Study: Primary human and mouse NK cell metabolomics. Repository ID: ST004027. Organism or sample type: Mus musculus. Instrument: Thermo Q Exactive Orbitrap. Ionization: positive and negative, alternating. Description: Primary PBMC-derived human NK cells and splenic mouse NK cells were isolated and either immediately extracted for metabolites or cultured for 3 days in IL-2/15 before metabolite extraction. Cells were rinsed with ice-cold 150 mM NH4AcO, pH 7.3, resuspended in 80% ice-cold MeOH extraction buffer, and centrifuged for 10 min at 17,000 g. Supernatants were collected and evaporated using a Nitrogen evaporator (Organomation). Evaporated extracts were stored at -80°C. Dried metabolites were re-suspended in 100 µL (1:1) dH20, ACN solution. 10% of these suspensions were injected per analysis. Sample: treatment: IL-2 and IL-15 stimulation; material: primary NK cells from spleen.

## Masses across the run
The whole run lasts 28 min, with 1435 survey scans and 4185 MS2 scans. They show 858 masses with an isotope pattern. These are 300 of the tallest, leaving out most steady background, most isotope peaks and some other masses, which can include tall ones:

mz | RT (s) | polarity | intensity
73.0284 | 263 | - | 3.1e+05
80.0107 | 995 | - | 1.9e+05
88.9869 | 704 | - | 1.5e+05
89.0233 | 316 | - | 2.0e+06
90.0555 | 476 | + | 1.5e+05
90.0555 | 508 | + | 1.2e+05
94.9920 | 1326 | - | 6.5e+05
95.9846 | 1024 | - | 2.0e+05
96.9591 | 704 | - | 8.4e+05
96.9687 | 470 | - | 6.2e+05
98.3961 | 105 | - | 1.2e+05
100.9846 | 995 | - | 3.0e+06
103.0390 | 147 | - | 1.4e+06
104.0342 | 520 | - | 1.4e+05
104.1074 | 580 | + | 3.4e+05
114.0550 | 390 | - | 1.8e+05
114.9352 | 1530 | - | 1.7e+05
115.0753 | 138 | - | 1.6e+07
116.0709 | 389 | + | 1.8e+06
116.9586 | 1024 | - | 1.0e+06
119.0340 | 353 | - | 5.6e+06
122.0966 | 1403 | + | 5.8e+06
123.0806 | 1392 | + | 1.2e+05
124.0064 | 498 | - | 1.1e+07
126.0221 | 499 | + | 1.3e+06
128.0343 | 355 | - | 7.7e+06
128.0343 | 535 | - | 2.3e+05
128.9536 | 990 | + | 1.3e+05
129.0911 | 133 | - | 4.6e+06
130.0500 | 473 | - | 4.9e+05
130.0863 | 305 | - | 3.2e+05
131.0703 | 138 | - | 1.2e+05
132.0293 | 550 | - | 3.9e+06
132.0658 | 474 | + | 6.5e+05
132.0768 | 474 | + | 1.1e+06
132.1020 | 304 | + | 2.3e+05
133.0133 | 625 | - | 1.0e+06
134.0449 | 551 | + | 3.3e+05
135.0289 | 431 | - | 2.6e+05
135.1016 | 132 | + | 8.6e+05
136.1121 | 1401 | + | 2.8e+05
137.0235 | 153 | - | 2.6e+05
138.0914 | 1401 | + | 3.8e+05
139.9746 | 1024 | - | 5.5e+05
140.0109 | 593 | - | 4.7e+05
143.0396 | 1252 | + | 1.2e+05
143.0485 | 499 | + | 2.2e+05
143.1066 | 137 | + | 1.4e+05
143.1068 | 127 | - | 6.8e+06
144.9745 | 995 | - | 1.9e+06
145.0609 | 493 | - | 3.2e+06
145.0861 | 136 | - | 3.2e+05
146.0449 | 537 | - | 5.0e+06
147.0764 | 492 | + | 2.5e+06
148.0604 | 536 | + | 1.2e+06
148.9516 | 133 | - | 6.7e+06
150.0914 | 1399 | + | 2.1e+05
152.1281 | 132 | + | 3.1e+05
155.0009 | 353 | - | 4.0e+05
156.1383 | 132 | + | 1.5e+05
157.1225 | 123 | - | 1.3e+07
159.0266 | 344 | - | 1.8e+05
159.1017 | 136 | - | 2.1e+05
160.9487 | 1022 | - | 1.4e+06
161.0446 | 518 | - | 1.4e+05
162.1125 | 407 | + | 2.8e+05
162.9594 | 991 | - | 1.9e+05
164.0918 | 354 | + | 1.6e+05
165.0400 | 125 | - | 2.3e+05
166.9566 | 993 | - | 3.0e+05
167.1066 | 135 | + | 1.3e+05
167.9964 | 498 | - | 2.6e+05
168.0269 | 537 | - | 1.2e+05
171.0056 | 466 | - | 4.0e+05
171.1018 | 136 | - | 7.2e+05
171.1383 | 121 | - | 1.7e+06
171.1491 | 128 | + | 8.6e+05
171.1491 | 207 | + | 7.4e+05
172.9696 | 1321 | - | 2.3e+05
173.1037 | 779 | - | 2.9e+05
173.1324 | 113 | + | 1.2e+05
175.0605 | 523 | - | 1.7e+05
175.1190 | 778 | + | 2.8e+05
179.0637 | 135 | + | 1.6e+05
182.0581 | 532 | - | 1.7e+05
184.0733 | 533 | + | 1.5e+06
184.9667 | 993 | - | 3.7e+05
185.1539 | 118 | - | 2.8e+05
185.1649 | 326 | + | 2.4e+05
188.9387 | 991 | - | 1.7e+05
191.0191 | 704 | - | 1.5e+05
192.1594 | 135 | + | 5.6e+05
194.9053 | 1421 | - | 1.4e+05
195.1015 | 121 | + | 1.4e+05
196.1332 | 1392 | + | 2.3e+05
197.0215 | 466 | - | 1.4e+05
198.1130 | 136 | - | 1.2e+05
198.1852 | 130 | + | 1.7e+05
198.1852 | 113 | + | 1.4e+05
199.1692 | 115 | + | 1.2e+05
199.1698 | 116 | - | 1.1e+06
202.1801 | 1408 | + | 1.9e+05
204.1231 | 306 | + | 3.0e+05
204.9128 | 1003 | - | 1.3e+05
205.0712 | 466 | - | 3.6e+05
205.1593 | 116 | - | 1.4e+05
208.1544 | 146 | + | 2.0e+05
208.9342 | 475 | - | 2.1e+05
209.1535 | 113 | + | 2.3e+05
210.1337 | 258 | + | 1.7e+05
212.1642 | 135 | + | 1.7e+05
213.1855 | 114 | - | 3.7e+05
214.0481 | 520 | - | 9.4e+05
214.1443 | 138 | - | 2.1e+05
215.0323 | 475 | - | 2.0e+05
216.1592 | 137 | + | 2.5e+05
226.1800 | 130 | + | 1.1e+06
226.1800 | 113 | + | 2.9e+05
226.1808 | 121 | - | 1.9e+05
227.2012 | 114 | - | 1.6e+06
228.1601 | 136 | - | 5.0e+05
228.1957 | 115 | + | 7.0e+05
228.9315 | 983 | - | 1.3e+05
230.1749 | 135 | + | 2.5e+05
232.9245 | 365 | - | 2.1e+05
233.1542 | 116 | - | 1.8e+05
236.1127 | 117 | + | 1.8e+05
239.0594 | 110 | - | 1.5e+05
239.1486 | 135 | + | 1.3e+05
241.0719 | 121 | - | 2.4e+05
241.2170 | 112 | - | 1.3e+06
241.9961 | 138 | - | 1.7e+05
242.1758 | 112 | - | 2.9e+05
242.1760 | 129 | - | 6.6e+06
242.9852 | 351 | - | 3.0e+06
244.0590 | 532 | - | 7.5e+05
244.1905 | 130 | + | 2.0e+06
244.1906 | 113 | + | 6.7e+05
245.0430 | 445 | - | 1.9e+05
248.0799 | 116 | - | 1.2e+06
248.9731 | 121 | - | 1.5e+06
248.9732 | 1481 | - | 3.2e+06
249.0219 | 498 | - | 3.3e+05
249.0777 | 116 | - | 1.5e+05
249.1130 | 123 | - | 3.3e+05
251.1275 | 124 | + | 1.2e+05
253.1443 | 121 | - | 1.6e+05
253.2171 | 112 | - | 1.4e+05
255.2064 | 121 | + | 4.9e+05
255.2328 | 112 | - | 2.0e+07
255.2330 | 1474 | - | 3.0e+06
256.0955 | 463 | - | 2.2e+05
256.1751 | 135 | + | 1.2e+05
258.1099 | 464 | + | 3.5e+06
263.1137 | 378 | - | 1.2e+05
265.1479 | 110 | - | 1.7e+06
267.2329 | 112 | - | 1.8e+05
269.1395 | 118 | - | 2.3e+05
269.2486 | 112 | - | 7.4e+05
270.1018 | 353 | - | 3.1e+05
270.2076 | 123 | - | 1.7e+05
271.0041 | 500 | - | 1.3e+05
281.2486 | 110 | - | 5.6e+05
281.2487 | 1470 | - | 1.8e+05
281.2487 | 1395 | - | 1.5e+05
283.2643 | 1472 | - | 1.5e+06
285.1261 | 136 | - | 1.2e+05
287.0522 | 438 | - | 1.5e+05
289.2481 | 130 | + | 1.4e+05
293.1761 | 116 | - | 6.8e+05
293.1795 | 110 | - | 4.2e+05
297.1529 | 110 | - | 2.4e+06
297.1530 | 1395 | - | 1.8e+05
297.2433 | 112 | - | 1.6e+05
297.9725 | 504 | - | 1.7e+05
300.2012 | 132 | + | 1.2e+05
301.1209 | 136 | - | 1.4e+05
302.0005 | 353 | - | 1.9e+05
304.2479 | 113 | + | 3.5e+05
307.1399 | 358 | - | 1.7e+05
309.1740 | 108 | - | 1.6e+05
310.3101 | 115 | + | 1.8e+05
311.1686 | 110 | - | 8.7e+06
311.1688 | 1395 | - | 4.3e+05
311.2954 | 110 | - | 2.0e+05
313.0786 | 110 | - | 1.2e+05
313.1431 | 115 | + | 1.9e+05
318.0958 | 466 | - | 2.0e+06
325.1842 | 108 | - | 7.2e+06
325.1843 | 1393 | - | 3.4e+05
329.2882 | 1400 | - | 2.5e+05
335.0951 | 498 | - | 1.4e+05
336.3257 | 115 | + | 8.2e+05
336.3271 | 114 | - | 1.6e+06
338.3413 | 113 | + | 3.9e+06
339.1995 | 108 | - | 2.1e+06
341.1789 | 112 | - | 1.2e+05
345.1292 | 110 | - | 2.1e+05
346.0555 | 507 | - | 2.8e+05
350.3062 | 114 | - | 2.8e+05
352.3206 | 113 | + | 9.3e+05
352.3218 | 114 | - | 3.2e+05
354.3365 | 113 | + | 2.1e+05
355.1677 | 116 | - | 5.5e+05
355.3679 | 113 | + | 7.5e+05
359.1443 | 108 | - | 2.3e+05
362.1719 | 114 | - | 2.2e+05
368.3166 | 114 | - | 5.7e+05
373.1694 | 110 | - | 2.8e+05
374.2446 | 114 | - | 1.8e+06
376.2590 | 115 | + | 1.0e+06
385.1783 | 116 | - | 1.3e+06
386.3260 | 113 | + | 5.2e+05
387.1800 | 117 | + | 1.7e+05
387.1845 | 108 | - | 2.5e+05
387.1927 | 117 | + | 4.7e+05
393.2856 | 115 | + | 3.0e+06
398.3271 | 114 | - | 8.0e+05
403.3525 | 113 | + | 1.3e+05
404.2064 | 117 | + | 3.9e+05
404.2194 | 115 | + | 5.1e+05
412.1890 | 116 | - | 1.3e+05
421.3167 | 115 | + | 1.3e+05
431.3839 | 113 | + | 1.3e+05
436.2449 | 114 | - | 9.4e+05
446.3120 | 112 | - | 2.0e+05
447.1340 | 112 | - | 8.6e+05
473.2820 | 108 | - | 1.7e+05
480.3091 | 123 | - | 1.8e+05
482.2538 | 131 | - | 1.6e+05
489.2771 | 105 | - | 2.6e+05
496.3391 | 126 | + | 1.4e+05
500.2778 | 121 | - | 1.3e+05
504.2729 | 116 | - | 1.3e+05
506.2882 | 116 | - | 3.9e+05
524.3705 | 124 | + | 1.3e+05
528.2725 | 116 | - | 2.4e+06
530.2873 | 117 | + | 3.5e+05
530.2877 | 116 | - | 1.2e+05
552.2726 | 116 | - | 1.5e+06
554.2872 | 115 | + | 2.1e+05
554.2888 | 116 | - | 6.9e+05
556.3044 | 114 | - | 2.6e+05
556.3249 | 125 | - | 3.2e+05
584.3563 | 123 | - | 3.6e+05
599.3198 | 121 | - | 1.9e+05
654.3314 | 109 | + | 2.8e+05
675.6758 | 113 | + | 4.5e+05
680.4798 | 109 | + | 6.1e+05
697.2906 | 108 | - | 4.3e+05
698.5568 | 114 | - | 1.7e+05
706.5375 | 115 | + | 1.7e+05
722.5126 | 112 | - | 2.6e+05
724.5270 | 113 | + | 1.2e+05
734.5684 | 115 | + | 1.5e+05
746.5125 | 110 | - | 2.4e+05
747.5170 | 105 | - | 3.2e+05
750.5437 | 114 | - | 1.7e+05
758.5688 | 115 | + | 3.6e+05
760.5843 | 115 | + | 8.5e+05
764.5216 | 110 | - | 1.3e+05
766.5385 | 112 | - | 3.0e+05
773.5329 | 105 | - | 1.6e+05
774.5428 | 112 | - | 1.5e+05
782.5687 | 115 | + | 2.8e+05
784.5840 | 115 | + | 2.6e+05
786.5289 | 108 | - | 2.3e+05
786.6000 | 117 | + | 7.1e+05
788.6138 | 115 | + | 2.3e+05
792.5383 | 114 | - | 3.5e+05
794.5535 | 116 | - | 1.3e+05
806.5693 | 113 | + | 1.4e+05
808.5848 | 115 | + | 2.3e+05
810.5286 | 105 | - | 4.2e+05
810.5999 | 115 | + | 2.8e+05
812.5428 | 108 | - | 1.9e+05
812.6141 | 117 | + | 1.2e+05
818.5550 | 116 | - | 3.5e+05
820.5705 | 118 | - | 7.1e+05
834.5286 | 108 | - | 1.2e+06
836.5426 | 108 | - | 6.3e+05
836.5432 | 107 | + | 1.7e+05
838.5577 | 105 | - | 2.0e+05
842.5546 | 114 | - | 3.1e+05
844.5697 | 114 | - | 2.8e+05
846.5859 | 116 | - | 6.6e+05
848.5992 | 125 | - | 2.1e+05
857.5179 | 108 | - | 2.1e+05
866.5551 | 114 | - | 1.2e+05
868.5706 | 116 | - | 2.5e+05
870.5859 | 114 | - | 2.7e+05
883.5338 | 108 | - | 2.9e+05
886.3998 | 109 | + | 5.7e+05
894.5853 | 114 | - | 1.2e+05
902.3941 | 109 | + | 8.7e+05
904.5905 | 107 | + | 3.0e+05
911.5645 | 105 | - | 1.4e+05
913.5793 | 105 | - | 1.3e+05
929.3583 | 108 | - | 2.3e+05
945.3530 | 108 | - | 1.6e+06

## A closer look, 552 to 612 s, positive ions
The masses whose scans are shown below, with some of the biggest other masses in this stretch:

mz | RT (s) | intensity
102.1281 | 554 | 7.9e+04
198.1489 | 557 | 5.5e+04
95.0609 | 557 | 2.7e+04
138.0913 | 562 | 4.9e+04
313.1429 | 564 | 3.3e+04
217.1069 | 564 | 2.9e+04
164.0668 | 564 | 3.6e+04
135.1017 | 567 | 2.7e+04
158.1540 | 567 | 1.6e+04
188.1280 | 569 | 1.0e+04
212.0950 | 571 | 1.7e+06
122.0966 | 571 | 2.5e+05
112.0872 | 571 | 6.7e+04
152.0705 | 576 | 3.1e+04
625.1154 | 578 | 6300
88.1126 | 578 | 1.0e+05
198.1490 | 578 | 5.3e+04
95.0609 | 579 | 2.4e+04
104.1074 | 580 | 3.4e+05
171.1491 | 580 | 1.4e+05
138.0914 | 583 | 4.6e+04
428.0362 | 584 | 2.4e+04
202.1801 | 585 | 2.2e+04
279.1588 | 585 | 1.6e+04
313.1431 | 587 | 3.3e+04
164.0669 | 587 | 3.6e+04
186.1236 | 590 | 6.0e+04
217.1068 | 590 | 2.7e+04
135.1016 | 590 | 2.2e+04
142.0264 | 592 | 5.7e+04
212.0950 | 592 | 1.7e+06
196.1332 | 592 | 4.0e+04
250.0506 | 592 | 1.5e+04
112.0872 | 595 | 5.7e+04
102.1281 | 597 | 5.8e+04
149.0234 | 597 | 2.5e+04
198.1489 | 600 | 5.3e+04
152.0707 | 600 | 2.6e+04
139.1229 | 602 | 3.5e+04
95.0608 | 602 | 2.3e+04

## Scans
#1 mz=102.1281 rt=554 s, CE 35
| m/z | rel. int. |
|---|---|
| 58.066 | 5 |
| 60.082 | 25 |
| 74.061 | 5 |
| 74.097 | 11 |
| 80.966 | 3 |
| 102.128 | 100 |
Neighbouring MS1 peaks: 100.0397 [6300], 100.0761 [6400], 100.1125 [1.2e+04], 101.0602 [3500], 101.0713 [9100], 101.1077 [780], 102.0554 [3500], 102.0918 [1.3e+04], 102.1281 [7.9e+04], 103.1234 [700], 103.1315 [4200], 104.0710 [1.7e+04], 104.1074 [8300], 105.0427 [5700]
The ion is C6H16N+.
Peak assignments:
- 58.066 C3H8N+ loss of C3H8
- 60.082 C3H10N+ loss of C3H6
- 74.097 C4H12N+ loss of C2H4
- 102.128 C6H16N+ precursor

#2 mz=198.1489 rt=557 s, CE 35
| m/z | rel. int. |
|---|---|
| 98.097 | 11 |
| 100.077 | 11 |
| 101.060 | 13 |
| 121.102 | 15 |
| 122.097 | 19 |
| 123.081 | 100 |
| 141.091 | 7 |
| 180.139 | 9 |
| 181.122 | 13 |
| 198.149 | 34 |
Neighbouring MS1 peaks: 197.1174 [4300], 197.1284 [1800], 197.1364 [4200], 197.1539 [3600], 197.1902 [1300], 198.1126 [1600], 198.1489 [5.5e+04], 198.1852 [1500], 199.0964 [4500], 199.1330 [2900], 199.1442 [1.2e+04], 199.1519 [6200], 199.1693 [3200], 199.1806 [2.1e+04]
The ion is C11H20NO2+.
Peak assignments:
- 98.097 C6H12N+ loss of C5H8O2
- 100.077 C5H10NO+ loss of C6H10O
- 101.060 C5H9O2+ loss of C6H11N
- 121.102 C9H13+ loss of C2H7NO2
- 122.097 C8H12N+ loss of C3H8O2
- 123.081 C8H11O+ loss of C3H9NO
- 141.091 C8H13O2+ loss of C3H7N
- 180.139 C11H18NO+ loss of H2O
- 181.122 C11H17O2+ loss of NH3
- 198.149 C11H20NO2+ precursor

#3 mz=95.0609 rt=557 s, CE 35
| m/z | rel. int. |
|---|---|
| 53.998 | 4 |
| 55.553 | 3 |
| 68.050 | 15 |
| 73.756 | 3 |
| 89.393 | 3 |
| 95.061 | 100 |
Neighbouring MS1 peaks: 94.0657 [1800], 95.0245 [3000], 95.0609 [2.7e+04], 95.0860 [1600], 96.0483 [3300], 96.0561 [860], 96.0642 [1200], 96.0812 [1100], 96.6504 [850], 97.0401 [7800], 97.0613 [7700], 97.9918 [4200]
Ion C5H7N2+, likely [M+H]+ of C5H6N2; structure open.
Peak assignments:
- 68.050 C4H6N+ loss of HCN
- 95.061 C5H7N2+ precursor
Possible structures for C5H6N2 [M+H]+ (probability):
- 0.31 2-methylpyrazine, Cc1cnccn1
- 0.69 something else

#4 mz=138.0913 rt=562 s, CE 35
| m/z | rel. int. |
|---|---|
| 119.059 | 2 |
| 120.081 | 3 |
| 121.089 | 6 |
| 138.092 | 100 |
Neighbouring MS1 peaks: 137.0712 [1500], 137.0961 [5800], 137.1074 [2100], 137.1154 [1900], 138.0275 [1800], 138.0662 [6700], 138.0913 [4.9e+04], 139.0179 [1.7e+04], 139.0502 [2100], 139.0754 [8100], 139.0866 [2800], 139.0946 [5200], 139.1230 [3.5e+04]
The ion is C8H12NO+.
Peak assignments:
- 120.081 C8H10N+ loss of H2O
- 138.092 C8H12NO+ precursor
Possible structures for C8H11NO [M+H]+ (probability):
- 0.07 N-methyl-N-(2-methylphenyl)hydroxylamine, Cc1ccccc1N(C)O
- 0.05 N,N-Dimethylaniline N-oxide, C[N+](C)([O-])c1ccccc1
- 0.03 N-(2,6-dimethylphenyl)hydroxylamine, Cc1cccc(C)c1NO
- 0.85 something else

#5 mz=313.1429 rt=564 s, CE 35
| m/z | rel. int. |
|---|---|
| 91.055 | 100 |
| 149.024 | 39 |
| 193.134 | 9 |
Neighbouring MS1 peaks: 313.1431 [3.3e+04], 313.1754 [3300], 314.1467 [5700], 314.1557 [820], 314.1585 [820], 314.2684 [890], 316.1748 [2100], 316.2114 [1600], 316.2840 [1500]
[M+H]+ of C19H20O4; probably Benzyl butyl phthalate, CCCCOC(=O)c1ccccc1C(=O)OCc1ccccc1 or a near isomer. Likely class: Benzene and substituted derivatives.
Peak assignments:
- 91.055 C7H7+
- 149.024 C8H5O3+ loss of C11H16O

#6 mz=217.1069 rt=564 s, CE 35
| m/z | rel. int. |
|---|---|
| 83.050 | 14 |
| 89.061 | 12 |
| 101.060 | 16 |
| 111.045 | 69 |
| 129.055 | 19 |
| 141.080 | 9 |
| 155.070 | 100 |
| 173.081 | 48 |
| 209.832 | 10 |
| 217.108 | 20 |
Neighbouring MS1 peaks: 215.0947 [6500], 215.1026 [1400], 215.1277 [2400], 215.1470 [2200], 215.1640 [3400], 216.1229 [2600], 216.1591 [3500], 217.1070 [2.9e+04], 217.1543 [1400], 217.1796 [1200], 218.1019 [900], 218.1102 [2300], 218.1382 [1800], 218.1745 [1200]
Tentatively Lactone G (AA-DEG), O=C1CCCCC(=O)OCCOCCO1 or a related isomer (C10H16O5, [M+H]+).
Peak assignments:
- 83.050 C5H7O+ loss of C5H10O4
- 89.061 C4H9O2+ loss of C6H8O3
- 101.060 C5H9O2+ loss of C5H8O3
- 111.045 C6H7O2+ loss of C4H10O3
- 129.055 C6H9O3+ loss of C4H8O2
- 155.070 C8H11O3+ loss of C2H6O2
- 173.081 C8H13O4+ loss of C2H4O
- 217.108 C10H17O5+ precursor
Possible structures for C10H16O5 [M+H]+ (probability):
- 0.30 Lactone G (AA-DEG), O=C1CCCCC(=O)OCCOCCO1
- 0.70 something else

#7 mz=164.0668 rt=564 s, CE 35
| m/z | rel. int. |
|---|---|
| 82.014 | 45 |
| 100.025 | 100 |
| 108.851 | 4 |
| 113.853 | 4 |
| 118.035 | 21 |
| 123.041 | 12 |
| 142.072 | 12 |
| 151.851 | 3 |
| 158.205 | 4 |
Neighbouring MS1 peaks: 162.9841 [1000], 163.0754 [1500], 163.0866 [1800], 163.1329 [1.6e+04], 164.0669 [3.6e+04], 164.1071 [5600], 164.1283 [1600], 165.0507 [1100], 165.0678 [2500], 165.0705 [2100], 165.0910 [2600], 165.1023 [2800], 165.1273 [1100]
Reads as magnesium adduct ion (MgC6H10N3O+).

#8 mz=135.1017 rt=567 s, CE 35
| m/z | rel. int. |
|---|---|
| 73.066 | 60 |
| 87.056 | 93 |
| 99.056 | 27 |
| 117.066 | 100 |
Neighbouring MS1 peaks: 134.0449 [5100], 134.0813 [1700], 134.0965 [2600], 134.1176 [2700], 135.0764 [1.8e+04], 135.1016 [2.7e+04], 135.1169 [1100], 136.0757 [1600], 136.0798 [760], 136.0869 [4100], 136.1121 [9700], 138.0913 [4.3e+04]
The ion is C6H15O3+. Some main peaks are unassigned, so the spectrum may be mixed.

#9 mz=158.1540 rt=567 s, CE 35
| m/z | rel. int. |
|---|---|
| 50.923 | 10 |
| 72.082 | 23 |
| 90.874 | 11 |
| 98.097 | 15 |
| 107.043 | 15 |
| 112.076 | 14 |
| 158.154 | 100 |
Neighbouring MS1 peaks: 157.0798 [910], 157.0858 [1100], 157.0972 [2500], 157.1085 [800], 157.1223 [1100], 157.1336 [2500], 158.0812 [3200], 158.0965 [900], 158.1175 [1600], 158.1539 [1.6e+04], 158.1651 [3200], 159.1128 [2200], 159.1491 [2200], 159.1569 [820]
Best ion formula, uncertain: C9H20NO+.

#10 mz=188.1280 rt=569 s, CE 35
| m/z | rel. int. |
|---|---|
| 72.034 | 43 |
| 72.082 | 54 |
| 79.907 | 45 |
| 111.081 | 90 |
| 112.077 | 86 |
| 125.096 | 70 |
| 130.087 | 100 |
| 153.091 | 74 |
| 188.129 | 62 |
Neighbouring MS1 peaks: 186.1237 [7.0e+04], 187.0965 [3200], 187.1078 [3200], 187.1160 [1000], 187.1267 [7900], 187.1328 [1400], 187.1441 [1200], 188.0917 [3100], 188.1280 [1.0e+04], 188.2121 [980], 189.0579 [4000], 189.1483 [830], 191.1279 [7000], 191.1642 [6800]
Best ion formula, uncertain: C9H18NO3+.
Peak assignments:
- 72.082 C4H10N+ loss of C5H8O3
- 111.081 C7H11O+ loss of C2H7NO2
- 112.077 C6H10NO+ loss of C3H8O2
- 125.096 C8H13O+ loss of CH5NO2
- 130.087 C6H12NO2+ loss of C3H6O
- 153.091 C9H13O2+ loss of H2O + NH3
- 188.129 C9H18NO3+ precursor

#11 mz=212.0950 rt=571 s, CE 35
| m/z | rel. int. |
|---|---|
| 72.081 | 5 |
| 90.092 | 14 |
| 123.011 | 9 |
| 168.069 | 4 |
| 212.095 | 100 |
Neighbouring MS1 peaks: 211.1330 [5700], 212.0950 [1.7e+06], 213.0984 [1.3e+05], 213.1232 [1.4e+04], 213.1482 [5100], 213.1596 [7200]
The ion is C7H18NO4S+. Likely class: Organic sulfonic acids and derivatives.
Peak assignments:
- 72.081 C4H10N+ loss of C3H8O4S
- 90.092 C4H12NO+ loss of C3H6O3S
- 123.011 C3H7O3S+ loss of C4H11NO
- 168.069 C5H14NO3S+ loss of C2H4O
- 212.095 C7H18NO4S+ precursor

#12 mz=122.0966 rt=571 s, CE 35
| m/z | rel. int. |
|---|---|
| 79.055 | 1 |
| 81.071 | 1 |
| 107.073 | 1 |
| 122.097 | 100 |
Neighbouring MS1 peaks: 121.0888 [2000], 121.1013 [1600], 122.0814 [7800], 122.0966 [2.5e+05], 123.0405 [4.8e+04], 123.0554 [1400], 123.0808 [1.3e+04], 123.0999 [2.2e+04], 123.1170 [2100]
The ion is C8H12N+.
Peak assignments:
- 79.055 C6H7+ loss of C2H5N
- 81.071 C6H9+ loss of C2H3N
- 122.097 C8H12N+ precursor

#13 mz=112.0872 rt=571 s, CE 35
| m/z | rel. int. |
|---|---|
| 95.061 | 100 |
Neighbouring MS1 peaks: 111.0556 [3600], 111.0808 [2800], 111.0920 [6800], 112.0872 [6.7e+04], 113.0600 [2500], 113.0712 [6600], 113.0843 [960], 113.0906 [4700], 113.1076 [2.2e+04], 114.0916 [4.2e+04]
Ion C5H10N3+, likely [M+H]+ of C5H9N3; structure open.
Peak assignments:
- 95.061 C5H7N2+ loss of NH3
Possible structures for C5H9N3 [M+H]+ (probability):
- 0.15 Histamine, NCCc1c[nH]cn1
- 0.85 something else

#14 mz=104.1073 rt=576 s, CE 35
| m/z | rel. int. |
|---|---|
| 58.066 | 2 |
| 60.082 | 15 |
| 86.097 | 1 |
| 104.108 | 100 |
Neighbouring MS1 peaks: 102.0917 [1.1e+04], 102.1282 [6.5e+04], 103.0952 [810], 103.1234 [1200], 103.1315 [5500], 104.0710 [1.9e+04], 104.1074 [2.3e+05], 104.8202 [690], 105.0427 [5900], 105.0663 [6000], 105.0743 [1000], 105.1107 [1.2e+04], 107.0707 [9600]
The ion is C5H14NO+. This scan alone may not settle the call.
Peak assignments:
- 58.066 C3H8N+ loss of C2H6O
- 60.082 C3H10N+ loss of C2H4O
- 86.097 C5H12N+ loss of H2O
- 104.108 C5H14NO+ precursor

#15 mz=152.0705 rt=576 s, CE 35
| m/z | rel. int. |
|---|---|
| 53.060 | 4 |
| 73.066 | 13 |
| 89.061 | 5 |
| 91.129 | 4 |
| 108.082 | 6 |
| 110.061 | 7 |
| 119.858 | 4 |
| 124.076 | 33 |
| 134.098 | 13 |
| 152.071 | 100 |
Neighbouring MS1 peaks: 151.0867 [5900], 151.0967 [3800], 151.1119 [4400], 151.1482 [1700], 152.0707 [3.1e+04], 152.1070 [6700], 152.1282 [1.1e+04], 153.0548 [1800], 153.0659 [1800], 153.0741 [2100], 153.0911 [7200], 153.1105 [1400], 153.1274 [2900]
The ion is C8H10NO2+.
Peak assignments:
- 108.082 C7H10N+ loss of CO2
- 110.061 C6H8NO+ loss of C2H2O
- 124.076 C7H10NO+ loss of CO
- 152.071 C8H10NO2+ precursor
Possible structures for C8H9NO2 [M+H]+ (probability):
- 0.12 Acetaminophen, CC(=O)Nc1ccc(O)cc1
- 0.88 something else

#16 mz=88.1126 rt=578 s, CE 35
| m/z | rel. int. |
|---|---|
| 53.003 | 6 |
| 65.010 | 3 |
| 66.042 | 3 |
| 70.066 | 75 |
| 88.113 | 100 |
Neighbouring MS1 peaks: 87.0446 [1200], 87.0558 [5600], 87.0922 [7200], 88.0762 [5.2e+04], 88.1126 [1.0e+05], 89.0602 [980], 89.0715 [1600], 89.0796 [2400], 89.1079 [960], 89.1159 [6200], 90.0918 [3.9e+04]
Best ion formula, uncertain: C5H14N+.

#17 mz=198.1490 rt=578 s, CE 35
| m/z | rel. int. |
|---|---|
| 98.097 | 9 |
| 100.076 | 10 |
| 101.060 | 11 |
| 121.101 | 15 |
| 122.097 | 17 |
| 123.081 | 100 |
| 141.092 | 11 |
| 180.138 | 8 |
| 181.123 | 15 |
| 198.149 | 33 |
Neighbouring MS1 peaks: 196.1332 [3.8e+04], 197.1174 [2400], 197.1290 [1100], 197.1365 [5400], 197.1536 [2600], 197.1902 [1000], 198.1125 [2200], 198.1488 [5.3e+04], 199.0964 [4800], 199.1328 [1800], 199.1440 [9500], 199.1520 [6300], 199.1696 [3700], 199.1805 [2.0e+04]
The ion is C11H20NO2+.
Peak assignments:
- 98.097 C6H12N+ loss of C5H8O2
- 100.076 C5H10NO+ loss of C6H10O
- 101.060 C5H9O2+ loss of C6H11N
- 121.101 C9H13+ loss of C2H7NO2
- 122.097 C8H12N+ loss of C3H8O2
- 123.081 C8H11O+ loss of C3H9NO
- 141.092 C8H13O2+ loss of C3H7N
- 180.138 C11H18NO+ loss of H2O
- 181.123 C11H17O2+ loss of NH3
- 198.149 C11H20NO2+ precursor

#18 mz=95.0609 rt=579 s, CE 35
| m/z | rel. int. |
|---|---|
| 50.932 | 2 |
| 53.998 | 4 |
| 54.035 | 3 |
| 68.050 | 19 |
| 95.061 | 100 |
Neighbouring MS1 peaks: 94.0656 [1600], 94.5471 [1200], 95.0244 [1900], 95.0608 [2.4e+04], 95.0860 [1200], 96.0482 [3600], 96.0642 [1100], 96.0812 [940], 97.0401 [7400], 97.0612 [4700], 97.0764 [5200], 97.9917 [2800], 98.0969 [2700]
Ion C5H7N2+, likely [M+H]+ of C5H6N2; structure open.
Peak assignments:
- 54.035 C3H4N+ loss of C2H3N
- 68.050 C4H6N+ loss of HCN
- 95.061 C5H7N2+ precursor
Possible structures for C5H6N2 [M+H]+ (probability):
- 0.31 2-methylpyrazine, Cc1cnccn1
- 0.69 something else

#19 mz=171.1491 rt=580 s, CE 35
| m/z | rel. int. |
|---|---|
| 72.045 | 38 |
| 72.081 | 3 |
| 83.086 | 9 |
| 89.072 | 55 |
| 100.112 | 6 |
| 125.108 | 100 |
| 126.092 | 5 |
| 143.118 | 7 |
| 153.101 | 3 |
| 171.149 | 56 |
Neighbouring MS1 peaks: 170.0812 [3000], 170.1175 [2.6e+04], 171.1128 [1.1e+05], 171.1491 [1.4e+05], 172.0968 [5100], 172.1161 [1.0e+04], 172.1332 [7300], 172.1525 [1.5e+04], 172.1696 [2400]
Ion C9H19N2O+, likely [M+H]+ of C9H18N2O; structure open.
Peak assignments:
- 72.045 C3H6NO+ loss of C6H13N
- 83.086 C6H11+ loss of C3H8N2O
- 89.072 C3H9N2O+ loss of C6H10
- 100.112 C6H14N+ loss of C3H5NO
- 125.108 C7H13N2+ loss of C2H6O
- 126.092 C7H12NO+ loss of C2H7N
- 143.118 C7H15N2O+ loss of C2H4
- 171.149 C9H19N2O+ precursor

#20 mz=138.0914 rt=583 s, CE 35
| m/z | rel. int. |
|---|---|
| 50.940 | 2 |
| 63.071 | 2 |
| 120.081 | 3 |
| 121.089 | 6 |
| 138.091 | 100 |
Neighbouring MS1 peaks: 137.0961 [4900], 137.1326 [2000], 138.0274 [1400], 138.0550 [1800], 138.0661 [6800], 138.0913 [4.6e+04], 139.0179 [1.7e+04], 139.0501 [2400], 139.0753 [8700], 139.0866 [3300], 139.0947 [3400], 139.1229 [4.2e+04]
Ion C8H12NO+, likely [M+H]+ of C8H11NO; structure open.
Peak assignments:
- 120.081 C8H10N+ loss of H2O
- 138.091 C8H12NO+ precursor
Possible structures for C8H11NO [M+H]+ (probability):
- 0.10 N-(2-ethenylcyclohex-2-en-1-ylidene)hydroxylamine, C=CC1=CCCCC1=NO
- 0.05 N-(2,6-dimethylphenyl)hydroxylamine, Cc1cccc(C)c1NO
- 0.04 N-methyl-N-(2-methylphenyl)hydroxylamine, Cc1ccccc1N(C)O
- 0.81 something else

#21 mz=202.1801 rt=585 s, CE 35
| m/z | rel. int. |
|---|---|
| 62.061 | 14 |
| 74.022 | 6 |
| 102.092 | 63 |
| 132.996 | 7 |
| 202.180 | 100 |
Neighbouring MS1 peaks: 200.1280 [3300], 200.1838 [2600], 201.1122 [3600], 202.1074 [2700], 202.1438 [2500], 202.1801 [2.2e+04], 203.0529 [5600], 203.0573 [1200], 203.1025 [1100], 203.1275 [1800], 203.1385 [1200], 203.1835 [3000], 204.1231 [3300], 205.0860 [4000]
Likely 4-Hydroxy-1-(2-hydroxyethyl)-2,2,6,6-tetramethylpiperidine, CC1(C)CC(O)CC(C)(C)N1CCO (C11H23NO2, [M+H]+).
Peak assignments:
- 62.061 C2H8NO+ loss of C9H16O
- 74.022 C2H4NO2+ loss of C9H20
- 102.092 C5H12NO+ loss of C6H12O
- 202.180 C11H24NO2+ precursor
Possible structures for C11H23NO2 [M+H]+ (probability):
- 0.81 4-Hydroxy-1-(2-hydroxyethyl)-2,2,6,6-tetramethylpiperidine, CC1(C)CC(O)CC(C)(C)N1CCO
- 0.19 something else

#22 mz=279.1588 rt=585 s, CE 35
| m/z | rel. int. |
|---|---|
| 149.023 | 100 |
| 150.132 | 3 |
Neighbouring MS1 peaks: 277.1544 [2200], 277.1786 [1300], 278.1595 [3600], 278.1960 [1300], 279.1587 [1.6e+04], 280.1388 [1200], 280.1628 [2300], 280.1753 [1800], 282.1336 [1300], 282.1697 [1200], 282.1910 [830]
Tentatively Diisobutyl phthalate, CC(C)COC(=O)c1ccccc1C(=O)OCC(C)C or a related isomer (C16H22O4, [M+H]+). Likely class: Benzene and substituted derivatives.
Peak assignments:
- 149.023 C8H5O3+ loss of C8H18O

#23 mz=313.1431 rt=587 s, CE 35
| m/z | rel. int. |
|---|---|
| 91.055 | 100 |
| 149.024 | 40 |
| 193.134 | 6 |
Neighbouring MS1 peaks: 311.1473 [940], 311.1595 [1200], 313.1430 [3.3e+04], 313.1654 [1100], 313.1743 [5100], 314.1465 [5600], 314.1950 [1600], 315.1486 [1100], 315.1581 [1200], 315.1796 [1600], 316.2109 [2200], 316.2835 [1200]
[M+H]+ of C19H20O4; probably Benzyl butyl phthalate, CCCCOC(=O)c1ccccc1C(=O)OCc1ccccc1 or a near isomer. Likely class: Benzene and substituted derivatives.
Peak assignments:
- 91.055 C7H7+
- 149.024 C8H5O3+ loss of C11H16O

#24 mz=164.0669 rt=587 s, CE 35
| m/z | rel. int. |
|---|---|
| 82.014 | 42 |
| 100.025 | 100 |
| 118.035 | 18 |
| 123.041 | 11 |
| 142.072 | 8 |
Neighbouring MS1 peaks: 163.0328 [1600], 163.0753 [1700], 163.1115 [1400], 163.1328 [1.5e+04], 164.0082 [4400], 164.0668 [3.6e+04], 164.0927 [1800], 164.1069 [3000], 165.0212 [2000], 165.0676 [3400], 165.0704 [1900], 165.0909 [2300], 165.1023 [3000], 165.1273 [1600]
Reads as magnesium adduct ion (MgC6H10N3O+).

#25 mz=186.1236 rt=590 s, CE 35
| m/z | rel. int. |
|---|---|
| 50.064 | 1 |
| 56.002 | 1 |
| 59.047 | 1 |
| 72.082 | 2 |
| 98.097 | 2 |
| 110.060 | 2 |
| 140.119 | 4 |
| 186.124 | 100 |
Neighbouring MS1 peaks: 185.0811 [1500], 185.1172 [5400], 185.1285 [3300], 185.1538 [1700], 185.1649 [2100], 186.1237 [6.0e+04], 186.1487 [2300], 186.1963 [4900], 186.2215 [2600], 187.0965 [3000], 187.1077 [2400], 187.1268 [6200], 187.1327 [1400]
Ion C8H16N3O2+, likely [M+H]+ of C8H15N3O2; structure open. Likely class: Carboxylic acids and derivatives.
Peak assignments:
- 72.082 C4H10N+ loss of C4H6N2O2
- 98.097 C6H12N+ loss of C2H4N2O2
- 110.060 C6H8NO+ loss of C2H8N2O
- 140.119 C7H14N3+ loss of CH2O2
- 186.124 C8H16N3O2+ precursor
Possible structures for C8H15N3O2 [M+H]+ (probability):
- 0.14 CC(C)C(NC1=NCCN1)C(=O)O (in silico)
- 0.03 2-(2-amino-5,6-dihydro-4H-pyrimidin-1-yl)butanoic acid, CCC(C(=O)O)N1CCCN=C1N
- 0.83 something else

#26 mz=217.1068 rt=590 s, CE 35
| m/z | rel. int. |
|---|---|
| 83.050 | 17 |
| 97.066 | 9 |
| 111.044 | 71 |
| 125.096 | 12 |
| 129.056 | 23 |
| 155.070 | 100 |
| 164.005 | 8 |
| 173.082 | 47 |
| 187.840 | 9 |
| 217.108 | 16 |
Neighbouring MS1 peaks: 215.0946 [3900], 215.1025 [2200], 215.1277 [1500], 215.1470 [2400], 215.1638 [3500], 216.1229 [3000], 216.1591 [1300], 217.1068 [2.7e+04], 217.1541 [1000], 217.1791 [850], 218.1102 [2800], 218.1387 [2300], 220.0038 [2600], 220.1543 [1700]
Ion C10H17O5+, likely [M+H]+ of C10H16O5; structure open.
Peak assignments:
- 83.050 C5H7O+ loss of C5H10O4
- 97.066 C6H9O+ loss of C4H8O4
- 111.044 C6H7O2+ loss of C4H10O3
- 125.096 C8H13O+ loss of C2H4O4
- 129.056 C6H9O3+ loss of C4H8O2
- 155.070 C8H11O3+ loss of C2H6O2
- 173.082 C8H13O4+ loss of C2H4O
- 217.108 C10H17O5+ precursor

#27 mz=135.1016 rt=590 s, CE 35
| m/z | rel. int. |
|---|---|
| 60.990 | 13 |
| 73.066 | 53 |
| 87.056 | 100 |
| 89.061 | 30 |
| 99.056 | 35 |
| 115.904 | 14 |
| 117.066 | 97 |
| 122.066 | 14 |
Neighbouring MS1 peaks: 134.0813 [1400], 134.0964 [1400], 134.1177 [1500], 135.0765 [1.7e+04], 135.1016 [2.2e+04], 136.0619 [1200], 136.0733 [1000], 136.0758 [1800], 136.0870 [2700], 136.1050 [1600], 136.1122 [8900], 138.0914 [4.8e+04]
The ion is C6H15O3+. Some main peaks are unassigned, so the spectrum may be mixed.

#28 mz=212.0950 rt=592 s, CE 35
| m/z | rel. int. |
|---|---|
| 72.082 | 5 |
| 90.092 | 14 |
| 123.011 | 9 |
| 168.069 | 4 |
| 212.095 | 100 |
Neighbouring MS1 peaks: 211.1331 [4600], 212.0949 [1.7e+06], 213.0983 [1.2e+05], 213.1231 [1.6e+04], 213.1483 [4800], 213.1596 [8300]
The ion is C7H18NO4S+. Likely class: Organic sulfonic acids and derivatives.
Peak assignments:
- 72.082 C4H10N+ loss of C3H8O4S
- 90.092 C4H12NO+ loss of C3H6O3S
- 123.011 C3H7O3S+ loss of C4H11NO
- 168.069 C5H14NO3S+ loss of C2H4O
- 212.095 C7H18NO4S+ precursor

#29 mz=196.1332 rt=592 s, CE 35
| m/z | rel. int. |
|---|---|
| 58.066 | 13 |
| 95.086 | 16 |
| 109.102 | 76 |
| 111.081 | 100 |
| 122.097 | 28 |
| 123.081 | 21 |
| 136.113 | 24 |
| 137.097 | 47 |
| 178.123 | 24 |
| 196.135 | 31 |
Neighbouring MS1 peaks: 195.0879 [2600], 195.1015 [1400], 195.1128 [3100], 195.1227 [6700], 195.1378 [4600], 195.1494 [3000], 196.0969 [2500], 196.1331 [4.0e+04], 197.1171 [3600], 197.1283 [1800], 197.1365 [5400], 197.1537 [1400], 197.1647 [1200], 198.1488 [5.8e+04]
The ion is C11H18NO2+.
Peak assignments:
- 58.066 C3H8N+ loss of C8H10O2
- 95.086 C7H11+ loss of C4H7NO2
- 109.102 C8H13+ loss of C3H5NO2
- 111.081 C7H11O+ loss of C4H7NO
- 122.097 C8H12N+ loss of C3H6O2
- 123.081 C8H11O+ loss of C3H7NO
- 136.113 C9H14N+ loss of C2H4O2
- 137.097 C9H13O+ loss of C2H5NO
- 178.123 C11H16NO+ loss of H2O
- 196.135 C11H18NO2+ precursor

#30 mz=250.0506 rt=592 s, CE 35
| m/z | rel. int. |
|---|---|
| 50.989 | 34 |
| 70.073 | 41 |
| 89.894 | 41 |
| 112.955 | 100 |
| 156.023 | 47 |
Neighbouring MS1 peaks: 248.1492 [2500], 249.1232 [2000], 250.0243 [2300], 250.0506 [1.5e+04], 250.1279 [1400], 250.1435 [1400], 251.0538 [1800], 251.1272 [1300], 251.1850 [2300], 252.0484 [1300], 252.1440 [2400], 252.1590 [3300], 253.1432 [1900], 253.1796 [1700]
The ion is C7H17KNO4S+. This ion alone may not settle the call. Some main peaks are unassigned, so the spectrum may be mixed.

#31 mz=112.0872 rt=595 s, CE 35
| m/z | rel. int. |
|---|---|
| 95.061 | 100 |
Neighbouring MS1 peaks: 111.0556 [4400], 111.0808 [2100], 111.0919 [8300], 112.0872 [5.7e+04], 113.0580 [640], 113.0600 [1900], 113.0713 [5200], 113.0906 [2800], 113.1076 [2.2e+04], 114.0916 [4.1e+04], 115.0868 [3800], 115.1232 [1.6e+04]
Ion C5H10N3+, likely [M+H]+ of C5H9N3; structure open.
Peak assignments:
- 95.061 C5H7N2+ loss of NH3
Possible structures for C5H9N3 [M+H]+ (probability):
- 0.41 Histamine, NCCc1c[nH]cn1
- 0.05 Betazole, NCCc1ccn[nH]1
- 0.54 something else

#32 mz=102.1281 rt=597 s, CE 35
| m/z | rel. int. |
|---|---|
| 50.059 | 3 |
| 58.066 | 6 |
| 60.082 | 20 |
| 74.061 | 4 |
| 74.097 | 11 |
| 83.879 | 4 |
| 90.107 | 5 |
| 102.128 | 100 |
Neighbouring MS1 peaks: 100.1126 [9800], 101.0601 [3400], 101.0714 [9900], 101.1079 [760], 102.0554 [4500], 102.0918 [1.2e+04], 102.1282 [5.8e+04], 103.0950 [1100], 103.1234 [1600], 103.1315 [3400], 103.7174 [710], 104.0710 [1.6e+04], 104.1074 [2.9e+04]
The ion is C6H16N+. Likely class: Organonitrogen compounds.
Peak assignments:
- 58.066 C3H8N+ loss of C3H8
- 60.082 C3H10N+ loss of C3H6
- 74.097 C4H12N+ loss of C2H4
- 102.128 C6H16N+ precursor

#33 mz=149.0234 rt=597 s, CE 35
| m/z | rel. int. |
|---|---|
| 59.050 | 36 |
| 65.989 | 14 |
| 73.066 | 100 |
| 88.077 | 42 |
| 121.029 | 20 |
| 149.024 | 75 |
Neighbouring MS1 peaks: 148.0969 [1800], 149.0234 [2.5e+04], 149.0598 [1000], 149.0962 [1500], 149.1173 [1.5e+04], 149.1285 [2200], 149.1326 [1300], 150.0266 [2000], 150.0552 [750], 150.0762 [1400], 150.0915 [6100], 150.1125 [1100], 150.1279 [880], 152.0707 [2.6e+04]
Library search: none. No confident formula. Losses from the precursor: CO to 121.029.

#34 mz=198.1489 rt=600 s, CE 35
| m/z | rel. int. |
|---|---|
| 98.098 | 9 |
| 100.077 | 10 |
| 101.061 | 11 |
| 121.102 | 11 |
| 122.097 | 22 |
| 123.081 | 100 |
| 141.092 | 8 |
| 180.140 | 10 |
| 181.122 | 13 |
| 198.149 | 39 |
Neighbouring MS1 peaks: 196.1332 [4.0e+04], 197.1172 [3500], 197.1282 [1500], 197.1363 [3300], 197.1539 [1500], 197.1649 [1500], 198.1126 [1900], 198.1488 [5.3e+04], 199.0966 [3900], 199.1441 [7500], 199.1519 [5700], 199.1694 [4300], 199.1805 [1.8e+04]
The ion is C11H20NO2+.
Peak assignments:
- 98.098 C6H12N+ loss of C5H8O2
- 100.077 C5H10NO+ loss of C6H10O
- 101.061 C5H9O2+ loss of C6H11N
- 121.102 C9H13+ loss of C2H7NO2
- 122.097 C8H12N+ loss of C3H8O2
- 123.081 C8H11O+ loss of C3H9NO
- 141.092 C8H13O2+ loss of C3H7N
- 180.140 C11H18NO+ loss of H2O
- 181.122 C11H17O2+ loss of NH3
- 198.149 C11H20NO2+ precursor

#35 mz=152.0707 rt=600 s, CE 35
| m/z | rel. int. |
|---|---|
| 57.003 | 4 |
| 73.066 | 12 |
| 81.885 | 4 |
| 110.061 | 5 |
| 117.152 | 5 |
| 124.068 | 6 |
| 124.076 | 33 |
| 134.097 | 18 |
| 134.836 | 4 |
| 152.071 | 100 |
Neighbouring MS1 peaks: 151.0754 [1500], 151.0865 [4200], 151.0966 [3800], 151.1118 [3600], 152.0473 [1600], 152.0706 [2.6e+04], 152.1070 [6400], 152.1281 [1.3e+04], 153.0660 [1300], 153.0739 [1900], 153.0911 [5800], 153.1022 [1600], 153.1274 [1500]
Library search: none. No confident formula. Losses from the precursor: CO to 124.076, C2H2O to 110.061.

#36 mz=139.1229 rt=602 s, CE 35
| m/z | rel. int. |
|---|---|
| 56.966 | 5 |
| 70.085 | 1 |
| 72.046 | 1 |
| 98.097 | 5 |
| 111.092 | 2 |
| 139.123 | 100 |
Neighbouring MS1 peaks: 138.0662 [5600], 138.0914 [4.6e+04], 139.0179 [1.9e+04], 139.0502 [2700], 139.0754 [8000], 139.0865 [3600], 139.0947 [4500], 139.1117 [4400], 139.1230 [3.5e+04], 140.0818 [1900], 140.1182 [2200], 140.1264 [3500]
Best ion formula, uncertain: C8H15N2+. The spectrum may be mixed.

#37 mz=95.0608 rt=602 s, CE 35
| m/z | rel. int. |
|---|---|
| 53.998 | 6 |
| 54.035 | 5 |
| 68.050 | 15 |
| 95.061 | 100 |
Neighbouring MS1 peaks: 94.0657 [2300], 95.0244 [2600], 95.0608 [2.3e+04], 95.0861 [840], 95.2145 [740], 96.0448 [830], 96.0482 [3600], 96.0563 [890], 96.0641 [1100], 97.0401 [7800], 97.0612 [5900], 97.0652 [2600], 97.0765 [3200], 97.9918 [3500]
The ion is C5H7N2+.
Peak assignments:
- 54.035 C3H4N+ loss of C2H3N
- 68.050 C4H6N+ loss of HCN
- 95.061 C5H7N2+ precursor

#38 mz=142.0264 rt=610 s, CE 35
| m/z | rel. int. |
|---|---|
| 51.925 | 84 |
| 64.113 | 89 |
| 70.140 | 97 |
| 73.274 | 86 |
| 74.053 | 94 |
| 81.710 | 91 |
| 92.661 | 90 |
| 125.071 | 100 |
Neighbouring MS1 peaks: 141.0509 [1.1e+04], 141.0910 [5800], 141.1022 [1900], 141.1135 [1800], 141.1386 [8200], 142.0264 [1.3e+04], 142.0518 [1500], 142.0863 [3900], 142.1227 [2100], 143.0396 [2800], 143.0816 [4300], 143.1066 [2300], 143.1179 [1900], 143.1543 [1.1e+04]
Best ion formula, uncertain: C2H9NO4P+. Some main peaks are unassigned, so the spectrum may be mixed.

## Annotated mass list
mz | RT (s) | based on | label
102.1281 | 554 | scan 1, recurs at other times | C6H16N+ (perhaps background, or a peak's tail)
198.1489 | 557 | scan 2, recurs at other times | C11H20NO2+ (perhaps background, or a peak's tail)
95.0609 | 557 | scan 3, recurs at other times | probably C5H6N2 [M+H]+ (perhaps background, or a peak's tail)
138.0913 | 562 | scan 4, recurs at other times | C8H12NO+ (perhaps background, or a peak's tail)
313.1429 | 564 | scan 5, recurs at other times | likely Benzyl butyl phthalate or an isomer, C19H20O4 [M+H]+, usually a lab contaminant (perhaps background, or a peak's tail)
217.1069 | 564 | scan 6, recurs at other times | tentatively Lactone G (AA-DEG) or an isomer, C10H16O5 [M+H]+, usually a lab contaminant (perhaps background, or a peak's tail)
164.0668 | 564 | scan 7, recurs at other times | probably a magnesium adduct ion (perhaps background, or a peak's tail)
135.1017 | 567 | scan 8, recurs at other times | probably C6H15O3+ (the spectrum may be mixed) (perhaps background, or a peak's tail)
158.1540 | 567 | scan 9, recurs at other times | tentatively C9H20NO+ (perhaps background, or a peak's tail)
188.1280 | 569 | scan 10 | tentatively C9H18NO3+
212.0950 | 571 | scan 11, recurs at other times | C7H18NO4S+ (perhaps background, or a peak's tail)
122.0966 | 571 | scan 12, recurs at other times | C8H12N+ (perhaps background, or a peak's tail)
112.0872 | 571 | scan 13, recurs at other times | probably C5H9N3 [M+H]+ (perhaps background, or a peak's tail)
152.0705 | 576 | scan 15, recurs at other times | C8H10NO2+ (perhaps background, or a peak's tail)
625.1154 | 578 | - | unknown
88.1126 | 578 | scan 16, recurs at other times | tentatively C5H14N+ (perhaps background, or a peak's tail)
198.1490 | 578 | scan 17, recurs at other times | C11H20NO2+ (perhaps background, or a peak's tail)
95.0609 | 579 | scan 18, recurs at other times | probably C5H6N2 [M+H]+ (perhaps background, or a peak's tail)
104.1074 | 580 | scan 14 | probably C5H14NO+
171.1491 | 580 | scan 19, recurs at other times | probably C9H18N2O [M+H]+ (perhaps background, or a peak's tail)
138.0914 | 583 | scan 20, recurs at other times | probably C8H11NO [M+H]+ (perhaps background, or a peak's tail)
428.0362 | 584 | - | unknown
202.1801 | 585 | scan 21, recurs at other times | likely 4-Hydroxy-1-(2-hydroxyethyl)-2,2,6,6-tetramethylpiperidine, C11H23NO2 [M+H]+, usually a lab contaminant (perhaps background, or a peak's tail)
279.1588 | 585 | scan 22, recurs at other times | tentatively Diisobutyl phthalate or an isomer, C16H22O4 [M+H]+, usually a lab contaminant (perhaps background, or a peak's tail)
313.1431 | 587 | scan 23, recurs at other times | likely Benzyl butyl phthalate or an isomer, C19H20O4 [M+H]+, usually a lab contaminant (perhaps background, or a peak's tail)
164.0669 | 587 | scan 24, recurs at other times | probably a magnesium adduct ion (perhaps background, or a peak's tail)
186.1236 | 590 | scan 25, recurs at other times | probably C8H15N3O2 [M+H]+ (perhaps background, or a peak's tail)
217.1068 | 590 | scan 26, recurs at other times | probably C10H16O5 [M+H]+ (perhaps background, or a peak's tail)
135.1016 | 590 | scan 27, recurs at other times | probably C6H15O3+ (the spectrum may be mixed) (perhaps background, or a peak's tail)
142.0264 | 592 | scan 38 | tentatively C2H9NO4P+ (the spectrum may be mixed)
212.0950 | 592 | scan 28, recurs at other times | C7H18NO4S+ (perhaps background, or a peak's tail)
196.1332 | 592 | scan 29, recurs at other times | C11H18NO2+ (perhaps background, or a peak's tail)
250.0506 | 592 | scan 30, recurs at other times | probably C7H17KNO4S+ (the spectrum may be mixed) (perhaps background, or a peak's tail)
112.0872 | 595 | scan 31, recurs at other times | probably C5H9N3 [M+H]+ (perhaps background, or a peak's tail)
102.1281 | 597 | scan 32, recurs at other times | C6H16N+ (perhaps background, or a peak's tail)
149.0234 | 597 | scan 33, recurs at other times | unknown (perhaps background, or a peak's tail)
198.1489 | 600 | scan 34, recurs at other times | C11H20NO2+ (perhaps background, or a peak's tail)
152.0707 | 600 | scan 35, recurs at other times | unknown (perhaps background, or a peak's tail)
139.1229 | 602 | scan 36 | tentatively C8H15N2+ (the spectrum may be mixed)
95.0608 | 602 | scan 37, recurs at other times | C5H7N2+ (perhaps background, or a peak's tail)